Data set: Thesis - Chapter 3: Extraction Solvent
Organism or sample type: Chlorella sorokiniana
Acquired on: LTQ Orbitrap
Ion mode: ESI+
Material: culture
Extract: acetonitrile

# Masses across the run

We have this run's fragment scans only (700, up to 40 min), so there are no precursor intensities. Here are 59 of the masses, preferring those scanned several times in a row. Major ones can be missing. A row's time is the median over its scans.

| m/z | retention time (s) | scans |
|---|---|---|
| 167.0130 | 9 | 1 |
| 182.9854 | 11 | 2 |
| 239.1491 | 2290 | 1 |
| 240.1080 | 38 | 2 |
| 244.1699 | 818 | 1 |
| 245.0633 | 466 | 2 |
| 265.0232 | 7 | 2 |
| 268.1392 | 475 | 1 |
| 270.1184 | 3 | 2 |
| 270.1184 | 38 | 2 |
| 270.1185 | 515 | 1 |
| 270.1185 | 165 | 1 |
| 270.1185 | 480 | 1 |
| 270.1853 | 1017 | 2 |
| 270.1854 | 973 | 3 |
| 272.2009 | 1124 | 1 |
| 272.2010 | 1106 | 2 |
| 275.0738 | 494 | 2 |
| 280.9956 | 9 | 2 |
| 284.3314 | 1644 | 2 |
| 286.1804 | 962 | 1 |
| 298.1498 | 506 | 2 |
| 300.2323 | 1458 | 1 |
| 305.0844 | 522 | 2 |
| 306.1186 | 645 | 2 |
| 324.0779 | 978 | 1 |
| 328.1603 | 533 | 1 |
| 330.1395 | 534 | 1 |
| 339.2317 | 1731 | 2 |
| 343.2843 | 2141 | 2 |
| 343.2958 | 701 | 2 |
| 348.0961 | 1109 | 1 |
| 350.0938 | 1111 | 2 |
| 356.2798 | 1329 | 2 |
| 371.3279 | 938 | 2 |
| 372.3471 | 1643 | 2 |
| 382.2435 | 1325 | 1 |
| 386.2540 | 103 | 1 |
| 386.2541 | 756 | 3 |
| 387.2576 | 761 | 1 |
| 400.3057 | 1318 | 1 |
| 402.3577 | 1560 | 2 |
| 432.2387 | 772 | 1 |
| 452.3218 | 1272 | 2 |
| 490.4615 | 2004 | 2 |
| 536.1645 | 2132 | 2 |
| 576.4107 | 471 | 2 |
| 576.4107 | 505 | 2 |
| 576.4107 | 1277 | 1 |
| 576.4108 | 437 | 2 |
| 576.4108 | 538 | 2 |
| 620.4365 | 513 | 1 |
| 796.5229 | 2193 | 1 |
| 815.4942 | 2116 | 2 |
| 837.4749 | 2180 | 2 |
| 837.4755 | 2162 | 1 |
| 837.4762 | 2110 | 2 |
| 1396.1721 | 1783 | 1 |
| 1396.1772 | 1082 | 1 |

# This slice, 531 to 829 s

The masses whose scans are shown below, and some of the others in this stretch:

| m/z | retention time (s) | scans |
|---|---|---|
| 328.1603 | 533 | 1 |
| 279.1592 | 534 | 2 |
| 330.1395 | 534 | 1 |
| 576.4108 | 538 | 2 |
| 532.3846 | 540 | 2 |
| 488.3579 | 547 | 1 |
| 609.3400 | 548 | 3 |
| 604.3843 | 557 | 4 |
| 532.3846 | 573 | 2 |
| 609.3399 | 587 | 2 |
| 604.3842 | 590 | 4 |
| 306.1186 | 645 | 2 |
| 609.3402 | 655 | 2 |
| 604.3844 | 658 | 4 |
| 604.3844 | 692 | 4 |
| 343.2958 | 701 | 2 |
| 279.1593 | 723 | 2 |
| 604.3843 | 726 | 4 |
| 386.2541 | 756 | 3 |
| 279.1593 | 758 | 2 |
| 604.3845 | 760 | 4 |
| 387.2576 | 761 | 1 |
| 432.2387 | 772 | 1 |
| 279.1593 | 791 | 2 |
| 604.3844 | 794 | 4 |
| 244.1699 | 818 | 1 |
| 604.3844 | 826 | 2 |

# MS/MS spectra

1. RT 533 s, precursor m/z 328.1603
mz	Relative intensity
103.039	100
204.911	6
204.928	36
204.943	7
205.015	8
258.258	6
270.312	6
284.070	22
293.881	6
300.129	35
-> Precursor loses C2H4 to 300.129. Fragments with one fitting formula: 103.039 C4H7O3+.

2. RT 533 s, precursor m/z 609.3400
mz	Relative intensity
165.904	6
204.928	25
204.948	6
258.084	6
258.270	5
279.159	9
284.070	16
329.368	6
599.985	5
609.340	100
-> Ion formula probably C34H50NaO8+. Another ion of the same compound would help confirm this.

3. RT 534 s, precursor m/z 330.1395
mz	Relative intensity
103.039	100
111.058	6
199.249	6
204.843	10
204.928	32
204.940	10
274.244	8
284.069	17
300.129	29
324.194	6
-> Precursor loses CH2O to 300.129. Fragments with one fitting formula: 103.039 C4H7O3+.

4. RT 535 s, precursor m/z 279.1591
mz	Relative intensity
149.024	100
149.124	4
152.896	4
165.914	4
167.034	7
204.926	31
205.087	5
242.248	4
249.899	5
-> Likely formula C16H22O4 ([M+H]+, ion C16H23O4+). Class: Benzene and substituted derivatives.
Peak assignments: 149.024 C8H5O3+ | 167.034 C8H7O4+
Structure candidates for C16H22O4 [M+H]+, most likely first: Dibutyl phthalate, CCCCOC(=O)c1ccccc1C(=O)OCCCC, p=26% | Diisobutyl phthalate, CC(C)COC(=O)c1ccccc1C(=O)OCC(C)C, p=6% | Octyl hydrogen phthalate, CCCCCCCCOC(=O)c1ccccc1C(=O)O, p=3% | none of these, p=65%

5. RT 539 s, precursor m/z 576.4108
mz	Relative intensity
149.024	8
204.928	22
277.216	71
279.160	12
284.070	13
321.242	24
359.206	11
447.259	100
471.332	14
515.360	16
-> Tentative formulas, best first: C30H58NO9+ 0.31.

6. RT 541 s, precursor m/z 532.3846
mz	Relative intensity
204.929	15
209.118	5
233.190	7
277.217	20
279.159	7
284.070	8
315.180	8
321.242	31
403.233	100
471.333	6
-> Tentatively CC(C)(C)CC(C)(C)c1ccc(OCCOCCOCCOCCOCCOCCOCCO)cc1 or a related isomer (C28H50O8, [M+NH4]+). Class: Benzene and substituted derivatives.
Peak assignments: 209.118 C12H17O3+ | 233.190 C16H25O+ | 277.217 C18H29O2+ | 279.159 C16H23O4+ | 315.180 C16H27O6+ | 403.233 C20H35O8+ | 471.333 C26H47O7+ loss of C2H7NO
Structure candidates for C28H50O8 [M+NH4]+, most likely first: CC(C)(C)CC(C)(C)c1ccc(OCCOCCOCCOCCOCCOCCOCCO)cc1, p=34% | CCCCCC(C)(C)c1ccc(OCCOCCOCCOCCOCCOCCOCCO)cc1, p=6% | none of these, p=60%

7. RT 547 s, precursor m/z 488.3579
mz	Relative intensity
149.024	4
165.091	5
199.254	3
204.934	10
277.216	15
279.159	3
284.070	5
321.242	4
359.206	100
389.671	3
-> Tentatively CC(C)(C)CC(C)(C)c1ccc(OCCOCCOCCOCCOCCOCCO)cc1 or a related isomer (C26H46O7, [M+NH4]+).
Peak assignments: 165.091 C10H13O2+ | 359.206 C18H31O7+
Structure candidates for C26H46O7 [M+NH4]+, most likely first: CC(C)(C)CC(C)(C)c1ccc(OCCOCCOCCOCCOCCOCCO)cc1, p=36% | none of these, p=64%

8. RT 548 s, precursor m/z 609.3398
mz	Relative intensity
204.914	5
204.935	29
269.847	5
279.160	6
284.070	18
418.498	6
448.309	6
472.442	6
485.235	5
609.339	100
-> Ion formula C34H50NaO8+; adduct and structure open. Another ion of the same compound would help confirm this.

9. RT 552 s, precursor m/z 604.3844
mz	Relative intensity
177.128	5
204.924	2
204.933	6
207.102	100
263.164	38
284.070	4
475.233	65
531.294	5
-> Likely Cc1cc(CCC(=O)OCCOCCOCCOC(=O)CCc2cc(C)c(O)c(C(C)(C)C)c2)cc(C(C)(C)C)c1O (C34H50O8, [M+NH4]+).
Peak assignments: 177.128 C12H17O+ (*Cc1cc(C)c(O)c(C(C)(C)C)c1) | 207.102 C12H15O3+ | 263.164 C16H23O3+ (*CCOC(=O)CCc1cc(C)c(O)c(C(C)(C)C)c1) | 475.233 C26H35O8+ | 531.294 C30H43O8+ loss of C4H11N
Structure candidates for C34H50O8 [M+NH4]+, most likely first: Cc1cc(CCC(=O)OCCOCCOCCOC(=O)CCc2cc(C)c(O)c(C(C)(C)C)c2)cc(C(C)(C)C)c1O, p=81% | none of these, p=19%

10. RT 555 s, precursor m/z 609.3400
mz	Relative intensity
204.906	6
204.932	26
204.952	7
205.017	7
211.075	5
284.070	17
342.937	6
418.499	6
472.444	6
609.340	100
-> Ion formula C34H50NaO8+; adduct and structure open. Another ion of the same compound would help confirm this.

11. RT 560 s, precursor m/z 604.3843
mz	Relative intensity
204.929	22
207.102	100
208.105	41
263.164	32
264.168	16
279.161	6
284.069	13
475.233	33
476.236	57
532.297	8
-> Tentatively Cc1cc(CCC(=O)OCCOCCOCCOC(=O)CCc2cc(C)c(O)c(C(C)(C)C)c2)cc(C(C)(C)C)c1O (C34H50O8, [M+NH4]+).
Peak assignments: 207.102 C12H15O3+ | 263.164 C16H23O3+ | 475.233 C26H35O8+
Structure candidates for C34H50O8 [M+NH4]+, most likely first: Cc1cc(CCC(=O)OCCOCCOCCOC(=O)CCc2cc(C)c(O)c(C(C)(C)C)c2)cc(C(C)(C)C)c1O, p=68% | none of these, p=32%

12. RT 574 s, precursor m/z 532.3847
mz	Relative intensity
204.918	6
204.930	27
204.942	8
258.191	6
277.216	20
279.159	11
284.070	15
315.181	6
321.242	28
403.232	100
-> Tentative formulas, best first: C28H54NO8+ 0.13.

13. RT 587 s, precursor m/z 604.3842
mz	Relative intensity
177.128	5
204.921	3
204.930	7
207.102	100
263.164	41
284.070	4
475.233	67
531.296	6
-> Likely Cc1cc(CCC(=O)OCCOCCOCCOC(=O)CCc2cc(C)c(O)c(C(C)(C)C)c2)cc(C(C)(C)C)c1O (C34H50O8, [M+NH4]+).
Peak assignments: 177.128 C12H17O+ (*Cc1cc(C)c(O)c(C(C)(C)C)c1) | 207.102 C12H15O3+ | 263.164 C16H23O3+ (*CCOC(=O)CCc1cc(C)c(O)c(C(C)(C)C)c1) | 475.233 C26H35O8+ | 531.296 C30H43O8+ loss of C4H11N
Structure candidates for C34H50O8 [M+NH4]+, most likely first: Cc1cc(CCC(=O)OCCOCCOCCOC(=O)CCc2cc(C)c(O)c(C(C)(C)C)c2)cc(C(C)(C)C)c1O, p=81% | none of these, p=19%

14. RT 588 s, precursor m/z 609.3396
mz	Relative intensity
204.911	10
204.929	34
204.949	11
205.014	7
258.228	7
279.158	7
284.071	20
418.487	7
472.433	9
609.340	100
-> Ion formula C34H50NaO8+; adduct and structure open. Another ion of the same compound would help confirm this.

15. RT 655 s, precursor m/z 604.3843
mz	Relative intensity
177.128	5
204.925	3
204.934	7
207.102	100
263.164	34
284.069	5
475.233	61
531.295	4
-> Likely Cc1cc(CCC(=O)OCCOCCOCCOC(=O)CCc2cc(C)c(O)c(C(C)(C)C)c2)cc(C(C)(C)C)c1O (C34H50O8, [M+NH4]+).
Peak assignments: 177.128 C12H17O+ (*Cc1cc(C)c(O)c(C(C)(C)C)c1) | 207.102 C12H15O3+ | 263.164 C16H23O3+ (*CCOC(=O)CCc1cc(C)c(O)c(C(C)(C)C)c1) | 475.233 C26H35O8+ | 531.295 C30H43O8+ loss of C4H11N
Structure candidates for C34H50O8 [M+NH4]+, most likely first: Cc1cc(CCC(=O)OCCOCCOCCOC(=O)CCc2cc(C)c(O)c(C(C)(C)C)c2)cc(C(C)(C)C)c1O, p=81% | none of these, p=19%

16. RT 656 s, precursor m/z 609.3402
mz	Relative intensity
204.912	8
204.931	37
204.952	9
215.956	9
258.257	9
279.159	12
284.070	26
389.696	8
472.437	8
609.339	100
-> Ion formula probably C34H50NaO8+. Another ion of the same compound would help confirm this.

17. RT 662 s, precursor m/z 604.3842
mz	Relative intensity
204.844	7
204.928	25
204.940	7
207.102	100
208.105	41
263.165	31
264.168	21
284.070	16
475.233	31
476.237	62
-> Tentatively Cc1cc(CCC(=O)OCCOCCOCCOC(=O)CCc2cc(C)c(O)c(C(C)(C)C)c2)cc(C(C)(C)C)c1O (C34H50O8, [M+NH4]+). Class: Benzene and substituted derivatives.
Peak assignments: 207.102 C12H15O3+ | 263.165 C16H23O3+ | 475.233 C26H35O8+
Structure candidates for C34H50O8 [M+NH4]+, most likely first: Cc1cc(CCC(=O)OCCOCCOCCOC(=O)CCc2cc(C)c(O)c(C(C)(C)C)c2)cc(C(C)(C)C)c1O, p=68% | none of these, p=32%

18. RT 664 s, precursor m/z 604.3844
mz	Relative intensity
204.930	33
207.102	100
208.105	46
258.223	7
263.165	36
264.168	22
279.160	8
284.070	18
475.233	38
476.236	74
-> Tentatively Cc1cc(CCC(=O)OCCOCCOCCOC(=O)CCc2cc(C)c(O)c(C(C)(C)C)c2)cc(C(C)(C)C)c1O (C34H50O8, [M+NH4]+).
Peak assignments: 207.102 C12H15O3+ | 258.223 C18H28N+ | 263.165 C16H23O3+ | 279.160 C16H23O4+ | 475.233 C26H35O8+
Structure candidates for C34H50O8 [M+NH4]+, most likely first: Cc1cc(CCC(=O)OCCOCCOCCOC(=O)CCc2cc(C)c(O)c(C(C)(C)C)c2)cc(C(C)(C)C)c1O, p=68% | none of these, p=32%

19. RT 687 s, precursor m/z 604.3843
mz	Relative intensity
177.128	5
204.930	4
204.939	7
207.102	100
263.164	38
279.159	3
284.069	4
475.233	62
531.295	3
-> Likely Cc1cc(CCC(=O)OCCOCCOCCOC(=O)CCc2cc(C)c(O)c(C(C)(C)C)c2)cc(C(C)(C)C)c1O (C34H50O8, [M+NH4]+).
Peak assignments: 177.128 C12H17O+ (*Cc1cc(C)c(O)c(C(C)(C)C)c1) | 207.102 C12H15O3+ | 263.164 C16H23O3+ (*CCOC(=O)CCc1cc(C)c(O)c(C(C)(C)C)c1) | 475.233 C26H35O8+
Structure candidates for C34H50O8 [M+NH4]+, most likely first: Cc1cc(CCC(=O)OCCOCCOCCOC(=O)CCc2cc(C)c(O)c(C(C)(C)C)c2)cc(C(C)(C)C)c1O, p=81% | none of these, p=19%

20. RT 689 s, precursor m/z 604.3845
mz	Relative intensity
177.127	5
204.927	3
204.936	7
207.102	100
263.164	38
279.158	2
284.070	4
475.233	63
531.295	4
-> Likely Cc1cc(CCC(=O)OCCOCCOCCOC(=O)CCc2cc(C)c(O)c(C(C)(C)C)c2)cc(C(C)(C)C)c1O (C34H50O8, [M+NH4]+).
Peak assignments: 177.127 C12H17O+ (*Cc1cc(C)c(O)c(C(C)(C)C)c1) | 207.102 C12H15O3+ | 263.164 C16H23O3+ (*CCOC(=O)CCc1cc(C)c(O)c(C(C)(C)C)c1) | 475.233 C26H35O8+ | 531.295 C30H43O8+ loss of C4H11N
Structure candidates for C34H50O8 [M+NH4]+, most likely first: Cc1cc(CCC(=O)OCCOCCOCCOC(=O)CCc2cc(C)c(O)c(C(C)(C)C)c2)cc(C(C)(C)C)c1O, p=81% | none of these, p=19%

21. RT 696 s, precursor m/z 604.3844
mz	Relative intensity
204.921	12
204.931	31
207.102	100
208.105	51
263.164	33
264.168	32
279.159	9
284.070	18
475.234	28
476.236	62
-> Tentatively Cc1cc(CCC(=O)OCCOCCOCCOC(=O)CCc2cc(C)c(O)c(C(C)(C)C)c2)cc(C(C)(C)C)c1O (C34H50O8, [M+NH4]+).

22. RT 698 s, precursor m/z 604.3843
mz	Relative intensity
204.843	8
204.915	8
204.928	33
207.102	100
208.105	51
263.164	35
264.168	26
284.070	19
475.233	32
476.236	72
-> Tentatively Cc1cc(CCC(=O)OCCOCCOCCOC(=O)CCc2cc(C)c(O)c(C(C)(C)C)c2)cc(C(C)(C)C)c1O (C34H50O8, [M+NH4]+). Class: Benzene and substituted derivatives.
Peak assignments: 207.102 C12H15O3+ | 263.164 C16H23O3+ | 475.233 C26H35O8+
Structure candidates for C34H50O8 [M+NH4]+, most likely first: Cc1cc(CCC(=O)OCCOCCOCCOC(=O)CCc2cc(C)c(O)c(C(C)(C)C)c2)cc(C(C)(C)C)c1O, p=69% | none of these, p=31%

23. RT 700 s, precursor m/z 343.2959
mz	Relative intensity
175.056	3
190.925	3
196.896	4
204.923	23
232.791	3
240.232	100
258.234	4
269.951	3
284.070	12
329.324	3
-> Tentative formulas, best first: C19H39N2O3+ 0.09.

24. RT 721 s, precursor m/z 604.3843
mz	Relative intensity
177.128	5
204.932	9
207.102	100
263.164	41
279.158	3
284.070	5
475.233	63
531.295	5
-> Likely Cc1cc(CCC(=O)OCCOCCOCCOC(=O)CCc2cc(C)c(O)c(C(C)(C)C)c2)cc(C(C)(C)C)c1O (C34H50O8, [M+NH4]+). Class: Benzene and substituted derivatives.
Peak assignments: 177.128 C12H17O+ (*Cc1cc(C)c(O)c(C(C)(C)C)c1) | 207.102 C12H15O3+ | 263.164 C16H23O3+ (*CCOC(=O)CCc1cc(C)c(O)c(C(C)(C)C)c1) | 475.233 C26H35O8+ | 531.295 C30H43O8+ loss of C4H11N
Structure candidates for C34H50O8 [M+NH4]+, most likely first: Cc1cc(CCC(=O)OCCOCCOCCOC(=O)CCc2cc(C)c(O)c(C(C)(C)C)c2)cc(C(C)(C)C)c1O, p=81% | none of these, p=19%

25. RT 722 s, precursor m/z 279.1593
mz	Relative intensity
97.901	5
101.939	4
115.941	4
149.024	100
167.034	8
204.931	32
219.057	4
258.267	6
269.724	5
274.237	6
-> Ion formula probably C16H23O4+. Class: Benzene and substituted derivatives.
Peak assignments: 149.024 C8H5O3+ | 167.034 C8H7O4+

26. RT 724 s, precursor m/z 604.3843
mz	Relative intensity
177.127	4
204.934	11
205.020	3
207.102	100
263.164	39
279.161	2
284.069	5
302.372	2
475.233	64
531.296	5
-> Likely Cc1cc(CCC(=O)OCCOCCOCCOC(=O)CCc2cc(C)c(O)c(C(C)(C)C)c2)cc(C(C)(C)C)c1O (C34H50O8, [M+NH4]+).
Peak assignments: 177.127 C12H17O+ (*Cc1cc(C)c(O)c(C(C)(C)C)c1) | 207.102 C12H15O3+ | 263.164 C16H23O3+ (*CCOC(=O)CCc1cc(C)c(O)c(C(C)(C)C)c1) | 475.233 C26H35O8+ | 531.296 C30H43O8+ loss of C4H11N
Structure candidates for C34H50O8 [M+NH4]+, most likely first: Cc1cc(CCC(=O)OCCOCCOCCOC(=O)CCc2cc(C)c(O)c(C(C)(C)C)c2)cc(C(C)(C)C)c1O, p=81% | none of these, p=19%

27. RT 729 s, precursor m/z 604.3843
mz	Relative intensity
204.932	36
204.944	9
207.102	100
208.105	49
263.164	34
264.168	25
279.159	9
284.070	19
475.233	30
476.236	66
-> Tentatively Cc1cc(CCC(=O)OCCOCCOCCOC(=O)CCc2cc(C)c(O)c(C(C)(C)C)c2)cc(C(C)(C)C)c1O (C34H50O8, [M+NH4]+).
Peak assignments: 207.102 C12H15O3+ | 263.164 C16H23O3+ | 279.159 C16H23O4+ | 475.233 C26H35O8+
Structure candidates for C34H50O8 [M+NH4]+, most likely first: Cc1cc(CCC(=O)OCCOCCOCCOC(=O)CCc2cc(C)c(O)c(C(C)(C)C)c2)cc(C(C)(C)C)c1O, p=68% | none of these, p=32%

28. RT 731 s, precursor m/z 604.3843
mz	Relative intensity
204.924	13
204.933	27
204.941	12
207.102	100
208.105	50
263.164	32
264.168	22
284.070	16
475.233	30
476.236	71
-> Tentatively Cc1cc(CCC(=O)OCCOCCOCCOC(=O)CCc2cc(C)c(O)c(C(C)(C)C)c2)cc(C(C)(C)C)c1O (C34H50O8, [M+NH4]+).

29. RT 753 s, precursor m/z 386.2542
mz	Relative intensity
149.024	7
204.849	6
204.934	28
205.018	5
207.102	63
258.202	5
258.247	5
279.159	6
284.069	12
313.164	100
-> Tentative formulas, best first: C20H36NO6+ 0.14.

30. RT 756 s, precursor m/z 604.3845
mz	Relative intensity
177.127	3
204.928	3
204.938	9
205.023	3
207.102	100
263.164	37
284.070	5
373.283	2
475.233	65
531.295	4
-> Likely Cc1cc(CCC(=O)OCCOCCOCCOC(=O)CCc2cc(C)c(O)c(C(C)(C)C)c2)cc(C(C)(C)C)c1O (C34H50O8, [M+NH4]+). Class: Benzene and substituted derivatives.
Peak assignments: 207.102 C12H15O3+ | 263.164 C16H23O3+ (*CCOC(=O)CCc1cc(C)c(O)c(C(C)(C)C)c1) | 475.233 C26H35O8+
Structure candidates for C34H50O8 [M+NH4]+, most likely first: Cc1cc(CCC(=O)OCCOCCOCCOC(=O)CCc2cc(C)c(O)c(C(C)(C)C)c2)cc(C(C)(C)C)c1O, p=80% | none of these, p=20%

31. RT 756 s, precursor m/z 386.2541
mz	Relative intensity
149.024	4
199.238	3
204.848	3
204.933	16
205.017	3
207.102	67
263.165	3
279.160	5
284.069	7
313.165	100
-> Tentative formulas, best first: C20H36NO6+ 0.27.

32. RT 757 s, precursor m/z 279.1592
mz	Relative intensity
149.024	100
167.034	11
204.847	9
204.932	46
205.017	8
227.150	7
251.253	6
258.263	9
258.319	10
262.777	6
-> Likely formula C16H22O4 ([M+H]+, ion C16H23O4+). Class: Benzene and substituted derivatives. A better scan would help confirm this.
Peak assignments: 149.024 C8H5O3+ | 167.034 C8H7O4+
Structure candidates for C16H22O4 [M+H]+, most likely first: Dibutyl phthalate, CCCCOC(=O)c1ccccc1C(=O)OCCCC, p=13% | Octyl hydrogen phthalate, CCCCCCCCOC(=O)c1ccccc1C(=O)O, p=3% | none of these, p=84%

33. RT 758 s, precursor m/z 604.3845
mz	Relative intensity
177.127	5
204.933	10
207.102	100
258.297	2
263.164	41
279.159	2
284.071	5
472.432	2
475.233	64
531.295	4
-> Likely Cc1cc(CCC(=O)OCCOCCOCCOC(=O)CCc2cc(C)c(O)c(C(C)(C)C)c2)cc(C(C)(C)C)c1O (C34H50O8, [M+NH4]+).
Peak assignments: 177.127 C12H17O+ (*Cc1cc(C)c(O)c(C(C)(C)C)c1) | 207.102 C12H15O3+ | 263.164 C16H23O3+ (*CCOC(=O)CCc1cc(C)c(O)c(C(C)(C)C)c1) | 475.233 C26H35O8+ | 531.295 C30H43O8+ loss of C4H11N
Structure candidates for C34H50O8 [M+NH4]+, most likely first: Cc1cc(CCC(=O)OCCOCCOCCOC(=O)CCc2cc(C)c(O)c(C(C)(C)C)c2)cc(C(C)(C)C)c1O, p=81% | none of these, p=19%

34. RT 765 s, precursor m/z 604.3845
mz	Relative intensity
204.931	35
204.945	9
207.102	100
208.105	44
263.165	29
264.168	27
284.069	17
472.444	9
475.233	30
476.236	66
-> Tentatively Cc1cc(CCC(=O)OCCOCCOCCOC(=O)CCc2cc(C)c(O)c(C(C)(C)C)c2)cc(C(C)(C)C)c1O (C34H50O8, [M+NH4]+).

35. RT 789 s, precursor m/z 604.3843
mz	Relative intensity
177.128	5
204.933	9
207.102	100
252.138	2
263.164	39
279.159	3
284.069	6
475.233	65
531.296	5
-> Likely Cc1cc(CCC(=O)OCCOCCOCCOC(=O)CCc2cc(C)c(O)c(C(C)(C)C)c2)cc(C(C)(C)C)c1O (C34H50O8, [M+NH4]+).
Peak assignments: 177.128 C12H17O+ (*Cc1cc(C)c(O)c(C(C)(C)C)c1) | 207.102 C12H15O3+ | 263.164 C16H23O3+ (*CCOC(=O)CCc1cc(C)c(O)c(C(C)(C)C)c1) | 475.233 C26H35O8+ | 531.296 C30H43O8+ loss of C4H11N
Structure candidates for C34H50O8 [M+NH4]+, most likely first: Cc1cc(CCC(=O)OCCOCCOCCOC(=O)CCc2cc(C)c(O)c(C(C)(C)C)c2)cc(C(C)(C)C)c1O, p=80% | none of these, p=20%

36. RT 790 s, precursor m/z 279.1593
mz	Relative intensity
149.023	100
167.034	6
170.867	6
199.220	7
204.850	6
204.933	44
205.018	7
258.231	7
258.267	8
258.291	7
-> Likely formula C16H22O4 ([M+H]+, ion C16H23O4+). Class: Benzene and substituted derivatives. A better scan would help confirm this.
Peak assignments: 149.023 C8H5O3+ | 167.034 C8H7O4+

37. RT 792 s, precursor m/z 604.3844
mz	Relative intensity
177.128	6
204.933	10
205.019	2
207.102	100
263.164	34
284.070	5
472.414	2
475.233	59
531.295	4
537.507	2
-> Likely Cc1cc(CCC(=O)OCCOCCOCCOC(=O)CCc2cc(C)c(O)c(C(C)(C)C)c2)cc(C(C)(C)C)c1O (C34H50O8, [M+NH4]+). Class: Benzene and substituted derivatives.
Peak assignments: 177.128 C12H17O+ (*Cc1cc(C)c(O)c(C(C)(C)C)c1) | 207.102 C12H15O3+ | 263.164 C16H23O3+ (*CCOC(=O)CCc1cc(C)c(O)c(C(C)(C)C)c1) | 475.233 C26H35O8+
Structure candidates for C34H50O8 [M+NH4]+, most likely first: Cc1cc(CCC(=O)OCCOCCOCCOC(=O)CCc2cc(C)c(O)c(C(C)(C)C)c2)cc(C(C)(C)C)c1O, p=81% | none of these, p=19%

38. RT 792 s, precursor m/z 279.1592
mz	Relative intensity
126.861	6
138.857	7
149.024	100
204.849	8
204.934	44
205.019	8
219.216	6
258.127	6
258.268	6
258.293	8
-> Ion formula probably C16H23O4+. A better scan would help confirm this.
Peak assignments: 149.024 C8H5O3+

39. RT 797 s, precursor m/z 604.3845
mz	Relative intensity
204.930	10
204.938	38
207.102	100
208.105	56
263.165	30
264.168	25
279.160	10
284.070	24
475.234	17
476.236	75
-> Tentatively Cc1cc(CCC(=O)OCCOCCOCCOC(=O)CCc2cc(C)c(O)c(C(C)(C)C)c2)cc(C(C)(C)C)c1O (C34H50O8, [M+NH4]+).

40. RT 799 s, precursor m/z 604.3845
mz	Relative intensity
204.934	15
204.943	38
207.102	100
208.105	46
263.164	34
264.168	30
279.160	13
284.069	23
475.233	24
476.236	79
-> Tentatively Cc1cc(CCC(=O)OCCOCCOCCOC(=O)CCc2cc(C)c(O)c(C(C)(C)C)c2)cc(C(C)(C)C)c1O (C34H50O8, [M+NH4]+).

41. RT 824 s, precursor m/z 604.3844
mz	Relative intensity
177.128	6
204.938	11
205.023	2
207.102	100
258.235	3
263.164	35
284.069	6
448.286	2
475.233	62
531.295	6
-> Likely Cc1cc(CCC(=O)OCCOCCOCCOC(=O)CCc2cc(C)c(O)c(C(C)(C)C)c2)cc(C(C)(C)C)c1O (C34H50O8, [M+NH4]+).
Peak assignments: 177.128 C12H17O+ (*Cc1cc(C)c(O)c(C(C)(C)C)c1) | 207.102 C12H15O3+ | 263.164 C16H23O3+ (*CCOC(=O)CCc1cc(C)c(O)c(C(C)(C)C)c1) | 475.233 C26H35O8+ | 531.295 C30H43O8+ loss of C4H11N
Structure candidates for C34H50O8 [M+NH4]+, most likely first: Cc1cc(CCC(=O)OCCOCCOCCOC(=O)CCc2cc(C)c(O)c(C(C)(C)C)c2)cc(C(C)(C)C)c1O, p=81% | none of these, p=19%

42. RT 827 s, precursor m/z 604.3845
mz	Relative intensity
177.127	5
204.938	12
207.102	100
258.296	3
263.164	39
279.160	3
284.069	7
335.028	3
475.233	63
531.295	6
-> Likely Cc1cc(CCC(=O)OCCOCCOCCOC(=O)CCc2cc(C)c(O)c(C(C)(C)C)c2)cc(C(C)(C)C)c1O (C34H50O8, [M+NH4]+).
Peak assignments: 177.127 C12H17O+ (*Cc1cc(C)c(O)c(C(C)(C)C)c1) | 207.102 C12H15O3+ | 263.164 C16H23O3+ (*CCOC(=O)CCc1cc(C)c(O)c(C(C)(C)C)c1) | 475.233 C26H35O8+ | 531.295 C30H43O8+ loss of C4H11N
Structure candidates for C34H50O8 [M+NH4]+, most likely first: Cc1cc(CCC(=O)OCCOCCOCCOC(=O)CCc2cc(C)c(O)c(C(C)(C)C)c2)cc(C(C)(C)C)c1O, p=80% | none of these, p=20%

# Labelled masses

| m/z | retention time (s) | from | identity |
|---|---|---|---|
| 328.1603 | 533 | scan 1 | not assigned |
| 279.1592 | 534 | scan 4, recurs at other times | probably C16H22O4 [M+H]+ (perhaps background, or a peak's tail) |
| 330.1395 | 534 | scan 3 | not assigned |
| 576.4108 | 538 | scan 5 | not assigned |
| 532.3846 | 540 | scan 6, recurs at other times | tentatively CC(C)(C)CC(C)(C)c1ccc(OCCOCCOCCOCCOCCOCCOCCO)cc1 or an isomer, C28H50O8 [M+NH4]+, usually a lab contaminant (perhaps background, or a peak's tail) |
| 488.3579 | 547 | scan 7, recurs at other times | tentatively CC(C)(C)CC(C)(C)c1ccc(OCCOCCOCCOCCOCCOCCO)cc1 or an isomer, C26H46O7 [M+NH4]+, usually a lab contaminant (perhaps background, or a peak's tail) |
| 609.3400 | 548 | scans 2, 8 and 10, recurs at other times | tentatively C34H50NaO8+ (perhaps background, or a peak's tail) |
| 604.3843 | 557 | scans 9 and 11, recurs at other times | likely Cc1cc(CCC(=O)OCCOCCOCCOC(=O)CCc2cc(C)c(O)c(C(C)(C)C)c2)cc(C(C)(C)C)c1O, C34H50O8 [M+NH4]+, usually a lab contaminant (perhaps background, or a peak's tail) |
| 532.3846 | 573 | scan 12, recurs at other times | not assigned (perhaps background, or a peak's tail) |
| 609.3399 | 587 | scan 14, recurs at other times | probably C34H50NaO8+ (perhaps background, or a peak's tail) |
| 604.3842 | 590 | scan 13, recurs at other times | likely Cc1cc(CCC(=O)OCCOCCOCCOC(=O)CCc2cc(C)c(O)c(C(C)(C)C)c2)cc(C(C)(C)C)c1O, C34H50O8 [M+NH4]+, usually a lab contaminant (perhaps background, or a peak's tail) |
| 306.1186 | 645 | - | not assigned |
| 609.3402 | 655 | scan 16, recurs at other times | tentatively C34H50NaO8+ (perhaps background, or a peak's tail) |
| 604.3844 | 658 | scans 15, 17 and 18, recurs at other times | likely Cc1cc(CCC(=O)OCCOCCOCCOC(=O)CCc2cc(C)c(O)c(C(C)(C)C)c2)cc(C(C)(C)C)c1O, C34H50O8 [M+NH4]+, usually a lab contaminant (perhaps background, or a peak's tail) |
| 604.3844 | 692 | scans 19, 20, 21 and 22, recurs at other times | likely Cc1cc(CCC(=O)OCCOCCOCCOC(=O)CCc2cc(C)c(O)c(C(C)(C)C)c2)cc(C(C)(C)C)c1O, C34H50O8 [M+NH4]+, usually a lab contaminant (perhaps background, or a peak's tail) |
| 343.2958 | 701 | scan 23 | not assigned |
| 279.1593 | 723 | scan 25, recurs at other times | tentatively C16H23O4+ (perhaps background, or a peak's tail) |
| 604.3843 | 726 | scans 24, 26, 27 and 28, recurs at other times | likely Cc1cc(CCC(=O)OCCOCCOCCOC(=O)CCc2cc(C)c(O)c(C(C)(C)C)c2)cc(C(C)(C)C)c1O, C34H50O8 [M+NH4]+, usually a lab contaminant (perhaps background, or a peak's tail) |
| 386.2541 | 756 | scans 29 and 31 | not assigned |
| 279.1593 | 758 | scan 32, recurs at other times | probably C16H22O4 [M+H]+ (perhaps background, or a peak's tail) |
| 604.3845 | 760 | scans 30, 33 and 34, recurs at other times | likely Cc1cc(CCC(=O)OCCOCCOCCOC(=O)CCc2cc(C)c(O)c(C(C)(C)C)c2)cc(C(C)(C)C)c1O, C34H50O8 [M+NH4]+, usually a lab contaminant (perhaps background, or a peak's tail) |
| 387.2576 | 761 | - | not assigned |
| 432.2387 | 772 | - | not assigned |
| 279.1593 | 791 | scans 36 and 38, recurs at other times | probably C16H22O4 [M+H]+ (perhaps background, or a peak's tail) |
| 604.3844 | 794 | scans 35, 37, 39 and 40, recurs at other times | likely Cc1cc(CCC(=O)OCCOCCOCCOC(=O)CCc2cc(C)c(O)c(C(C)(C)C)c2)cc(C(C)(C)C)c1O, C34H50O8 [M+NH4]+, usually a lab contaminant (perhaps background, or a peak's tail) |
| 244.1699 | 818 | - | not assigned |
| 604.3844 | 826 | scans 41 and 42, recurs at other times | likely Cc1cc(CCC(=O)OCCOCCOCCOC(=O)CCc2cc(C)c(O)c(C(C)(C)C)c2)cc(C(C)(C)C)c1O, C34H50O8 [M+NH4]+, usually a lab contaminant (perhaps background, or a peak's tail) |